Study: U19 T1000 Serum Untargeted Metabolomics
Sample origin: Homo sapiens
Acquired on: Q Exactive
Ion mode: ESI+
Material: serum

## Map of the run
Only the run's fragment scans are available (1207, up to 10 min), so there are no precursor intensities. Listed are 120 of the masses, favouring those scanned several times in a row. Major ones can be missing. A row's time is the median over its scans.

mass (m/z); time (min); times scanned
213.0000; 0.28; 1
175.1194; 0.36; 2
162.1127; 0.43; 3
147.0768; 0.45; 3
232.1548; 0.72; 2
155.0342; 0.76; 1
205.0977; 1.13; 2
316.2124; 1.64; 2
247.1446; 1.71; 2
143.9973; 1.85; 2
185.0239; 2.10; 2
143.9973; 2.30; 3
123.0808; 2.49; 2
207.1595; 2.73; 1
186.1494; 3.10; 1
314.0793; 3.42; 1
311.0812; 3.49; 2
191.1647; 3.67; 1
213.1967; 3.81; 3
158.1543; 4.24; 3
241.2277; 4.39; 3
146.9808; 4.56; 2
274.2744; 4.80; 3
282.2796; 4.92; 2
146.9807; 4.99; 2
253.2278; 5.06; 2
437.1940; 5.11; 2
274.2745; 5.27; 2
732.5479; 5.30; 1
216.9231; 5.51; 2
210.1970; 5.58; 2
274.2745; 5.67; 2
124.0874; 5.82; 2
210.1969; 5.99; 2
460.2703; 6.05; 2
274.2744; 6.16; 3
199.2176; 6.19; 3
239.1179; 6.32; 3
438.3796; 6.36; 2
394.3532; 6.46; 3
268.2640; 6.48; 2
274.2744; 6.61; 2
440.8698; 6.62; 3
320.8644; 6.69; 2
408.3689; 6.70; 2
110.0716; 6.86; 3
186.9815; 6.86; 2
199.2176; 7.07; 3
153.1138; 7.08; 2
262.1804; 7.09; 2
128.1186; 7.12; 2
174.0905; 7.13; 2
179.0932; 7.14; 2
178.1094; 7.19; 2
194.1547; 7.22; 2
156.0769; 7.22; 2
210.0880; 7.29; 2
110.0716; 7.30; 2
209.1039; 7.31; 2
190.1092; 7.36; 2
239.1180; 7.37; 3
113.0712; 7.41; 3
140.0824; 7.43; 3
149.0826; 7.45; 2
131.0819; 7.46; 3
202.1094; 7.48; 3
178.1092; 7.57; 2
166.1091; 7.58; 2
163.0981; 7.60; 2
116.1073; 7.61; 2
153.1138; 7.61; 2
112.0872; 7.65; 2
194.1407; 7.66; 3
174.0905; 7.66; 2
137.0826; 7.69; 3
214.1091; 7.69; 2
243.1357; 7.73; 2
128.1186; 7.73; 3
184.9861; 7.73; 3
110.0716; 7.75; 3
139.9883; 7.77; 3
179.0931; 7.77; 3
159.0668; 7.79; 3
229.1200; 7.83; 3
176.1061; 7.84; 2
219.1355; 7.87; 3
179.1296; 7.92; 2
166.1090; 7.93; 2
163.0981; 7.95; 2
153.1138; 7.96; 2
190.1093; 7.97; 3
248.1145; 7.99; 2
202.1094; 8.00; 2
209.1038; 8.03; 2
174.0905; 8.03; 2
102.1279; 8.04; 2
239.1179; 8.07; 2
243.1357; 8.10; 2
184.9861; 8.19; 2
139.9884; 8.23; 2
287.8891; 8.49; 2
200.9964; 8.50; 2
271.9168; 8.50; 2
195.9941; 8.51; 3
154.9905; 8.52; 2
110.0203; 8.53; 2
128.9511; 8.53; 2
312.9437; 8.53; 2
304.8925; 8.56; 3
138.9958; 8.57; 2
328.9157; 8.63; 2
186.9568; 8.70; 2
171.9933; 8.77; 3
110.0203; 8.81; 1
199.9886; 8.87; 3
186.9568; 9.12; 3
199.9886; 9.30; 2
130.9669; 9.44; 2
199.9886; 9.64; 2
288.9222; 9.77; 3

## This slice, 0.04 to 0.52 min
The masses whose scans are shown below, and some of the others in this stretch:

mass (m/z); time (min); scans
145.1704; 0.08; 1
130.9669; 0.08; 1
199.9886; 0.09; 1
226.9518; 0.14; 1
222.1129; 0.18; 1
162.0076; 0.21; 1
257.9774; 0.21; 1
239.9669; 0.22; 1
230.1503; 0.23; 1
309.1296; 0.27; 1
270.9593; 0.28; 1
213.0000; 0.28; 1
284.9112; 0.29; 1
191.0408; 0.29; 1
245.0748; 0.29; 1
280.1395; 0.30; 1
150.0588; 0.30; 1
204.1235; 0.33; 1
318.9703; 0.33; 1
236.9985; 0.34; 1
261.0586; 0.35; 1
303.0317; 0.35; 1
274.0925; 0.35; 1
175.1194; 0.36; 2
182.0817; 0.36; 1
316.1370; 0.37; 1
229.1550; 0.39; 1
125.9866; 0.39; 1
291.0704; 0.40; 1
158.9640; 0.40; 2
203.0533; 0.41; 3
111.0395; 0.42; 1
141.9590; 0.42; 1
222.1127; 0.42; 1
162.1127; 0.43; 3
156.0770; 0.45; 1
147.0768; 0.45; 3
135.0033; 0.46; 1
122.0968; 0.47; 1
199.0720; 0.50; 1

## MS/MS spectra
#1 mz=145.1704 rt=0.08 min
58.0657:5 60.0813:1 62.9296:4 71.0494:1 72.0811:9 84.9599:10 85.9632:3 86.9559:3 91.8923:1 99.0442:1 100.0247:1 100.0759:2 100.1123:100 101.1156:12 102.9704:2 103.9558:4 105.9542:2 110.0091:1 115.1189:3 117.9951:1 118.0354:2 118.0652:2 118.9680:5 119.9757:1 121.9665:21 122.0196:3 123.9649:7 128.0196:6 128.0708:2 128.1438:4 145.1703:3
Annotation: C8H21N2+; most likely C8H20N2 as [M+H]+. No structure assigned.
Peak assignments: m/z 145.1703 C8H21N2+ (precursor); m/z 100.1123 C6H14N+ (C2H7N lost); m/z 72.0811 C4H10N+ (C4H11N lost); m/z 58.0657 C3H8N+ (C5H13N lost)
Possible structures for C8H20N2 [M+H]+ (probability): N,N'-diethylbutane-1,4-diamine, CCNCCCCNCC 0.32; something else 0.68

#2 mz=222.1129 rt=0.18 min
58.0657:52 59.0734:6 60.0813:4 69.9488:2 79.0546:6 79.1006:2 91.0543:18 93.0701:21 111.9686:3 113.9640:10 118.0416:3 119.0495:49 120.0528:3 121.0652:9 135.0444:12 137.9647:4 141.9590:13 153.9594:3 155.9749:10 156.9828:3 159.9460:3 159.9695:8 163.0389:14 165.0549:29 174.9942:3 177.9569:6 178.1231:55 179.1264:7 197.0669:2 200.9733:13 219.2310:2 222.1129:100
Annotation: The ion is C12H16NO3+.
Peak assignments: m/z 222.1129 C12H16NO3+ (precursor); m/z 178.1231 C11H16NO+ (CO2 lost); m/z 165.0549 C9H9O3+ (C3H7N lost); m/z 163.0389 C9H7O3+ (C3H9N lost); m/z 135.0444 C8H7O2+ (C4H9NO lost); m/z 121.0652 C8H9O+; m/z 119.0495 C8H7O+; m/z 93.0701 C7H9+; m/z 91.0543 C7H7+; m/z 79.0546 C6H7+; m/z 60.0813 C3H10N+; m/z 58.0657 C3H8N+

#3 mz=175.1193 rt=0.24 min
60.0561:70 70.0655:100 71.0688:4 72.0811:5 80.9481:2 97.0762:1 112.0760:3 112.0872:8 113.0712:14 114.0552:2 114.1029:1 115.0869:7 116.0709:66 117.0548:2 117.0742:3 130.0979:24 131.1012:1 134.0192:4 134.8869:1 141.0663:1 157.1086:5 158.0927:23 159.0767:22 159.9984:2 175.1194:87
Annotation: Putatively Arginine (C6H14N4O2, [M+H]+): C(CNC(=N)N)CC(N)C(=O)O.
Peak assignments: m/z 175.1194 C6H15N4O2+ (precursor); m/z 158.0927 C6H12N3O2+ (NH3 lost); m/z 157.1086 C6H13N4O+ (H2O lost); m/z 130.0979 C5H12N3O+ (CH3NO lost); m/z 116.0709 C5H10NO2+ (CH5N3 lost); m/z 115.0869 C5H11N2O+ (CH4N2O lost); m/z 114.1029 C5H12N3+ (CH3NO2 lost); m/z 113.0712 C5H9N2O+ (CH6N2O lost); m/z 112.0872 C5H10N3+ (CH5NO2 lost); m/z 72.0811 C4H10N+; m/z 70.0655 C4H8N+

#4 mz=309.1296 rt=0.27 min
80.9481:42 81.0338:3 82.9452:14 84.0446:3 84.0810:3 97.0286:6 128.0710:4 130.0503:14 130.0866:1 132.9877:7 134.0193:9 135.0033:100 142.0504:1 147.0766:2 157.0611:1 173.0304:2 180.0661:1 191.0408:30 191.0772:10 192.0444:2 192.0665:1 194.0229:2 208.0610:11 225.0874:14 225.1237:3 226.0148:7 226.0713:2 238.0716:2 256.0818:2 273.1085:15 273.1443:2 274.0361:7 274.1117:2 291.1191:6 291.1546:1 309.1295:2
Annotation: C11H21N2O8+; most likely C11H20N2O8 as [M+H]+. No structure assigned.
Peak assignments: m/z 309.1295 C11H21N2O8+ (precursor); m/z 291.1191 C11H19N2O7+ (H2O lost); m/z 273.1085 C11H17N2O6+ (2 H2O lost); m/z 225.0874 C10H13N2O4+; m/z 208.0610 C10H10NO4+; m/z 135.0033 C2H3N2O5+; m/z 132.9877 C2HN2O5+; m/z 130.0503 C5H8NO3+; m/z 97.0286 C5H5O2+
Possible structures for C11H20N2O8 [M+H]+ (probability): NC(=O)CCC(NCC(=O)C(O)C(O)C(O)CO)C(=O)O 0.23; something else 0.77

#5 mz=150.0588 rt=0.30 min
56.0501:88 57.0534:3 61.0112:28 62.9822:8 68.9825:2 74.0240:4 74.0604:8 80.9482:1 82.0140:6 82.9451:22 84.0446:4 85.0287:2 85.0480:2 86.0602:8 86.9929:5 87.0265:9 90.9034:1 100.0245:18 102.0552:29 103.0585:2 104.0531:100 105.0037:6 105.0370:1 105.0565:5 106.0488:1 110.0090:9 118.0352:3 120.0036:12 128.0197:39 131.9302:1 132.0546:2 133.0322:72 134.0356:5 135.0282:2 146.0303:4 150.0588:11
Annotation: Level 3: C5H11NO2S | [M+H]+ | Methionine or isomer | CSCCC(N)C(=O)O.
Peak assignments: m/z 150.0588 C5H12NO2S+ (precursor); m/z 133.0322 C5H9O2S+ (NH3 lost); m/z 105.0370 C4H9OS+ (CH3NO lost); m/z 104.0531 C4H10NS+ (CH2O2 lost); m/z 102.0552 C4H8NO2+ (CH4S lost); m/z 87.0265 C4H7S+ (CH5NO2 lost); m/z 85.0287 C4H5O2+; m/z 84.0446 C4H6NO+; m/z 74.0604 C3H8NO+ (C2H4OS lost); m/z 74.0240 C2H4NO2+ (C3H8S lost); m/z 61.0112 C2H5S+ (C3H7NO2 lost); m/z 56.0501 C3H6N+ (C2H6O2S lost)

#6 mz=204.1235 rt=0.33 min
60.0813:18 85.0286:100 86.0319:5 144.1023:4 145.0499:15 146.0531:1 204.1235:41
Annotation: [M]+, C9H18NO4, CC(=O)OC(CC(=O)O)C[N+](C)(C)C, Acetylcarnitine [level 2] Lipid shorthand: CAR 2:0.
Peak assignments: m/z 204.1235 C9H18NO4+ (precursor); m/z 145.0499 C6H9O4+ (C3H9N lost); m/z 144.1023 C7H14NO2+ (C2H4O2 lost); m/z 85.0286 C4H5O2+ acylcarnitine marker; m/z 60.0813 C3H10N+ protonated trimethylamine

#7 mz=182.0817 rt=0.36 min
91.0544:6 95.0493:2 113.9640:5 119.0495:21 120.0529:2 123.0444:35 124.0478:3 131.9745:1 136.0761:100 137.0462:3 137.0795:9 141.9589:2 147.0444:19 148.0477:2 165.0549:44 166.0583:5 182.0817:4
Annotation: [M+H]+ of Tyrosine (C9H11NO3); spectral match. NC(Cc1ccc(O)cc1)C(=O)O.
Peak assignments: m/z 182.0817 C9H12NO3+ (precursor); m/z 165.0549 C9H9O3+ (NH3 lost); m/z 147.0444 C9H7O2+ (H2O + NH3 lost); m/z 136.0761 C8H10NO+ (CH2O2 lost); m/z 123.0444 C7H7O2+ (C2H5NO lost); m/z 119.0495 C8H7O+ (CH5NO2 lost); m/z 95.0493 C6H7O+ (C3H5NO2 lost); m/z 91.0544 C7H7+ (C2H5NO3 lost)

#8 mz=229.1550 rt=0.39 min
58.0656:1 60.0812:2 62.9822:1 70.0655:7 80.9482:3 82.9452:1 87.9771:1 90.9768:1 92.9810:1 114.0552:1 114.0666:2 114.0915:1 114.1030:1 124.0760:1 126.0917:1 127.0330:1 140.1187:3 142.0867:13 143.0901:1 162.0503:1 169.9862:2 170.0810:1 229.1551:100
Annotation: The ion is C11H21N2O3+.
Peak assignments: m/z 229.1551 C11H21N2O3+ (precursor); m/z 170.0810 C8H12NO3+ (C3H9N lost); m/z 142.0867 C7H12NO2+ (C4H9NO lost); m/z 126.0917 C7H12NO+; m/z 124.0760 C7H10NO+; m/z 114.0915 C6H12NO+; m/z 114.0552 C5H8NO2+; m/z 70.0655 C4H8N+; m/z 60.0812 C3H10N+; m/z 58.0656 C3H8N+

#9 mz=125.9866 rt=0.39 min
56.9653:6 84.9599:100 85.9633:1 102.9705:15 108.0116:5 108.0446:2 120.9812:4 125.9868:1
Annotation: Likely calcium adduct ion: CaC3H4NO2+.

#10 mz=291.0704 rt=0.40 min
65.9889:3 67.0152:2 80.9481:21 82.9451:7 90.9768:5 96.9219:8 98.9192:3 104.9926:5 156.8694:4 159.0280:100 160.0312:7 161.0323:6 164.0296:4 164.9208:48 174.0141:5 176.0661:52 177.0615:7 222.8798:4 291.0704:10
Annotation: Likely Inosine, O=c1nc[nH]c2c1ncn2C1OC(CO)C(O)C1O (C10H12N4O5, [M+Na]+).
Peak assignments: m/z 291.0704 C10H12N4NaO5+ (precursor); m/z 177.0615 C4H9N4O4+; m/z 176.0661 C5H10N3O4+; m/z 174.0141 C4H4N3O5+; m/z 159.0280 C5H4N4NaO+
Possible structures for C10H12N4O5 [M+Na]+ (probability): Inosine, O=c1nc[nH]c2c1ncn2C1OC(CO)C(O)C1O 0.82; Allopurinol riboside, OCC1OC(n2ncc3c(O)ncnc32)C(O)C1O 0.03; something else 0.15

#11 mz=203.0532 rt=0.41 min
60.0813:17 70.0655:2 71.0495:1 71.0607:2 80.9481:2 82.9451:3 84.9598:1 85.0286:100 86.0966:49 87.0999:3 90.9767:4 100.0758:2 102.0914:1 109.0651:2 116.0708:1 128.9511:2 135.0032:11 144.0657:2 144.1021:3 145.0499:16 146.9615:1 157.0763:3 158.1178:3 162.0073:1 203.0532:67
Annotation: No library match. Formula: undetermined.

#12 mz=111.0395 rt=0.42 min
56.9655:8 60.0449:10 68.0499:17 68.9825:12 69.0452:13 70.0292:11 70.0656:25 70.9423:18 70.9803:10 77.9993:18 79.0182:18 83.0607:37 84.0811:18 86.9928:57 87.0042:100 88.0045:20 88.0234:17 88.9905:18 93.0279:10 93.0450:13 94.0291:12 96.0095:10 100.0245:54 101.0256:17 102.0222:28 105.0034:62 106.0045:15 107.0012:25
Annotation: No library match. Formula: undetermined. Fragments with one fitting formula: 60.0449 C2H6NO+.

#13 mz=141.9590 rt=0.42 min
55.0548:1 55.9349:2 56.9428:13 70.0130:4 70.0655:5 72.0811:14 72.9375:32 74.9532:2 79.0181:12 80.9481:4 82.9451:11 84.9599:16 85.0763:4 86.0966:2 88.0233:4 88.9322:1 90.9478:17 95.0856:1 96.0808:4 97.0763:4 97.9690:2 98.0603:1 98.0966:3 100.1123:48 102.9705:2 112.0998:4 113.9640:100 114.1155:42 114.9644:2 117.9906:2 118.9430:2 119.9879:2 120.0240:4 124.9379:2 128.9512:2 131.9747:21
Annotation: Reads as inorganic or metal-containing ion.

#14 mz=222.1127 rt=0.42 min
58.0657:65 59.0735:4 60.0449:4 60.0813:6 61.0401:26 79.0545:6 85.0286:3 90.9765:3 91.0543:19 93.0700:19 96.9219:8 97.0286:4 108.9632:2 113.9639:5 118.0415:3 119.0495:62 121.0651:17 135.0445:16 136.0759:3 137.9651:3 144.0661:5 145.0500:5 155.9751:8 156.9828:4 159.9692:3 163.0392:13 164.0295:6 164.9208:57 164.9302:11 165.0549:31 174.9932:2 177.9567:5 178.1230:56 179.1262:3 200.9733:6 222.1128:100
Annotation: The ion is C12H16NO3+.
Peak assignments: m/z 222.1128 C12H16NO3+ (precursor); m/z 178.1230 C11H16NO+ (CO2 lost); m/z 165.0549 C9H9O3+ (C3H7N lost); m/z 163.0392 C9H7O3+ (C3H9N lost); m/z 144.0661 C6H10NO3+ (C6H6 lost); m/z 136.0759 C8H10NO+ (C4H6O2 lost); m/z 135.0445 C8H7O2+ (C4H9NO lost); m/z 121.0651 C8H9O+; m/z 119.0495 C8H7O+; m/z 97.0286 C5H5O2+; m/z 93.0700 C7H9+; m/z 91.0543 C7H7+; m/z 85.0286 C4H5O2+; m/z 79.0545 C6H7+; m/z 60.0813 C3H10N+; m/z 60.0449 C2H6NO+; m/z 58.0657 C3H8N+

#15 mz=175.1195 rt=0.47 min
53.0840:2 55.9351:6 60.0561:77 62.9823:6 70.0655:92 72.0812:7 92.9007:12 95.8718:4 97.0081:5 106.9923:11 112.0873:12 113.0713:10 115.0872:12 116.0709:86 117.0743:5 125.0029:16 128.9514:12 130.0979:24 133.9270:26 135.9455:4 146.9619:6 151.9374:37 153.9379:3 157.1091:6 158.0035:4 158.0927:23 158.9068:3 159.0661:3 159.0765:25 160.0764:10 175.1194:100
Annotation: Tentative: Arginine (C6H14N4O2, [M+H]+), N=C(N)NCCCC(N)C(=O)O, or a close isomer.
Peak assignments: m/z 175.1194 C6H15N4O2+ (precursor); m/z 158.0927 C6H12N3O2+ (NH3 lost); m/z 157.1091 C6H13N4O+ (H2O lost); m/z 130.0979 C5H12N3O+ (CH3NO lost); m/z 116.0709 C5H10NO2+ (CH5N3 lost); m/z 115.0872 C5H11N2O+ (CH4N2O lost); m/z 113.0713 C5H9N2O+ (CH6N2O lost); m/z 112.0873 C5H10N3+ (CH5NO2 lost); m/z 72.0812 C4H10N+; m/z 70.0655 C4H8N+

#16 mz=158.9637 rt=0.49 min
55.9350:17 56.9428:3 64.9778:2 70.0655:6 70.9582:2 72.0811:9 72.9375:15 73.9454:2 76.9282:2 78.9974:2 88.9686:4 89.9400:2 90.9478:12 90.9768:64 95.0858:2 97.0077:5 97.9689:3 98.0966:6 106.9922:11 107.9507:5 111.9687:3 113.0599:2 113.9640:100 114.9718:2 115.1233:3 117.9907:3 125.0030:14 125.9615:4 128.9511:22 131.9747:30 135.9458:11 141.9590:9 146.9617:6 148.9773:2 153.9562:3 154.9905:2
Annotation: Reads as salt cluster ion.

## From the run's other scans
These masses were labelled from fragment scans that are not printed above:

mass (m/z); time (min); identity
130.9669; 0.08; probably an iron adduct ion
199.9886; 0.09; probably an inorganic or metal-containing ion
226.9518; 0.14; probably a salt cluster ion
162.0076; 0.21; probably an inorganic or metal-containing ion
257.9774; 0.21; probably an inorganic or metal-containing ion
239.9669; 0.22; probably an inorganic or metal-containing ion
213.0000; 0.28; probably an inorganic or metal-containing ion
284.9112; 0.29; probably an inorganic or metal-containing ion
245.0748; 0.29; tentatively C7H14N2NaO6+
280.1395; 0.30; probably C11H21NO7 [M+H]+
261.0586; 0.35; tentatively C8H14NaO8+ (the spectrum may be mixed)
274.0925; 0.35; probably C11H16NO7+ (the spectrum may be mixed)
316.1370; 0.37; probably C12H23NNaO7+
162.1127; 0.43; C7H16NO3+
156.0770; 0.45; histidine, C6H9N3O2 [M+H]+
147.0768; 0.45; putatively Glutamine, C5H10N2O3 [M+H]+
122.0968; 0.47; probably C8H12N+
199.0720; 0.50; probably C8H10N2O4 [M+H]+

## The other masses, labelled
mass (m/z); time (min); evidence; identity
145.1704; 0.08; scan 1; probably C8H20N2 [M+H]+
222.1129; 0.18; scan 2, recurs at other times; C12H16NO3+ (perhaps background, or a peak's tail)
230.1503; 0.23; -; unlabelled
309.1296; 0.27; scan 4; probably C11H20N2O8 [M+H]+
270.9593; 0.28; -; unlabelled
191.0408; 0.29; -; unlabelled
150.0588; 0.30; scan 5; tentatively Methionine or an isomer, C5H11NO2S [M+H]+
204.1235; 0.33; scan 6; putatively Acetylcarnitine, C9H18NO4 [M]+
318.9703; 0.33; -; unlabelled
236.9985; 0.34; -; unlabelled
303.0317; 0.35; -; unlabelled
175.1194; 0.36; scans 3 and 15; putatively Arginine, C6H14N4O2 [M+H]+
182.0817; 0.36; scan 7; putatively Tyrosine, C9H11NO3 [M+H]+
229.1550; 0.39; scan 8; C11H21N2O3+
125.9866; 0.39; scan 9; probably a calcium adduct ion
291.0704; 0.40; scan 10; likely Inosine, C10H12N4O5 [M+Na]+
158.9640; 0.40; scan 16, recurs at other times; probably a salt cluster ion (perhaps background, or a peak's tail)
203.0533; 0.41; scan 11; unlabelled
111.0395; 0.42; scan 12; unlabelled
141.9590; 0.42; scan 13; probably an inorganic or metal-containing ion
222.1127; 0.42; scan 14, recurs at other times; C12H16NO3+ (perhaps background, or a peak's tail)
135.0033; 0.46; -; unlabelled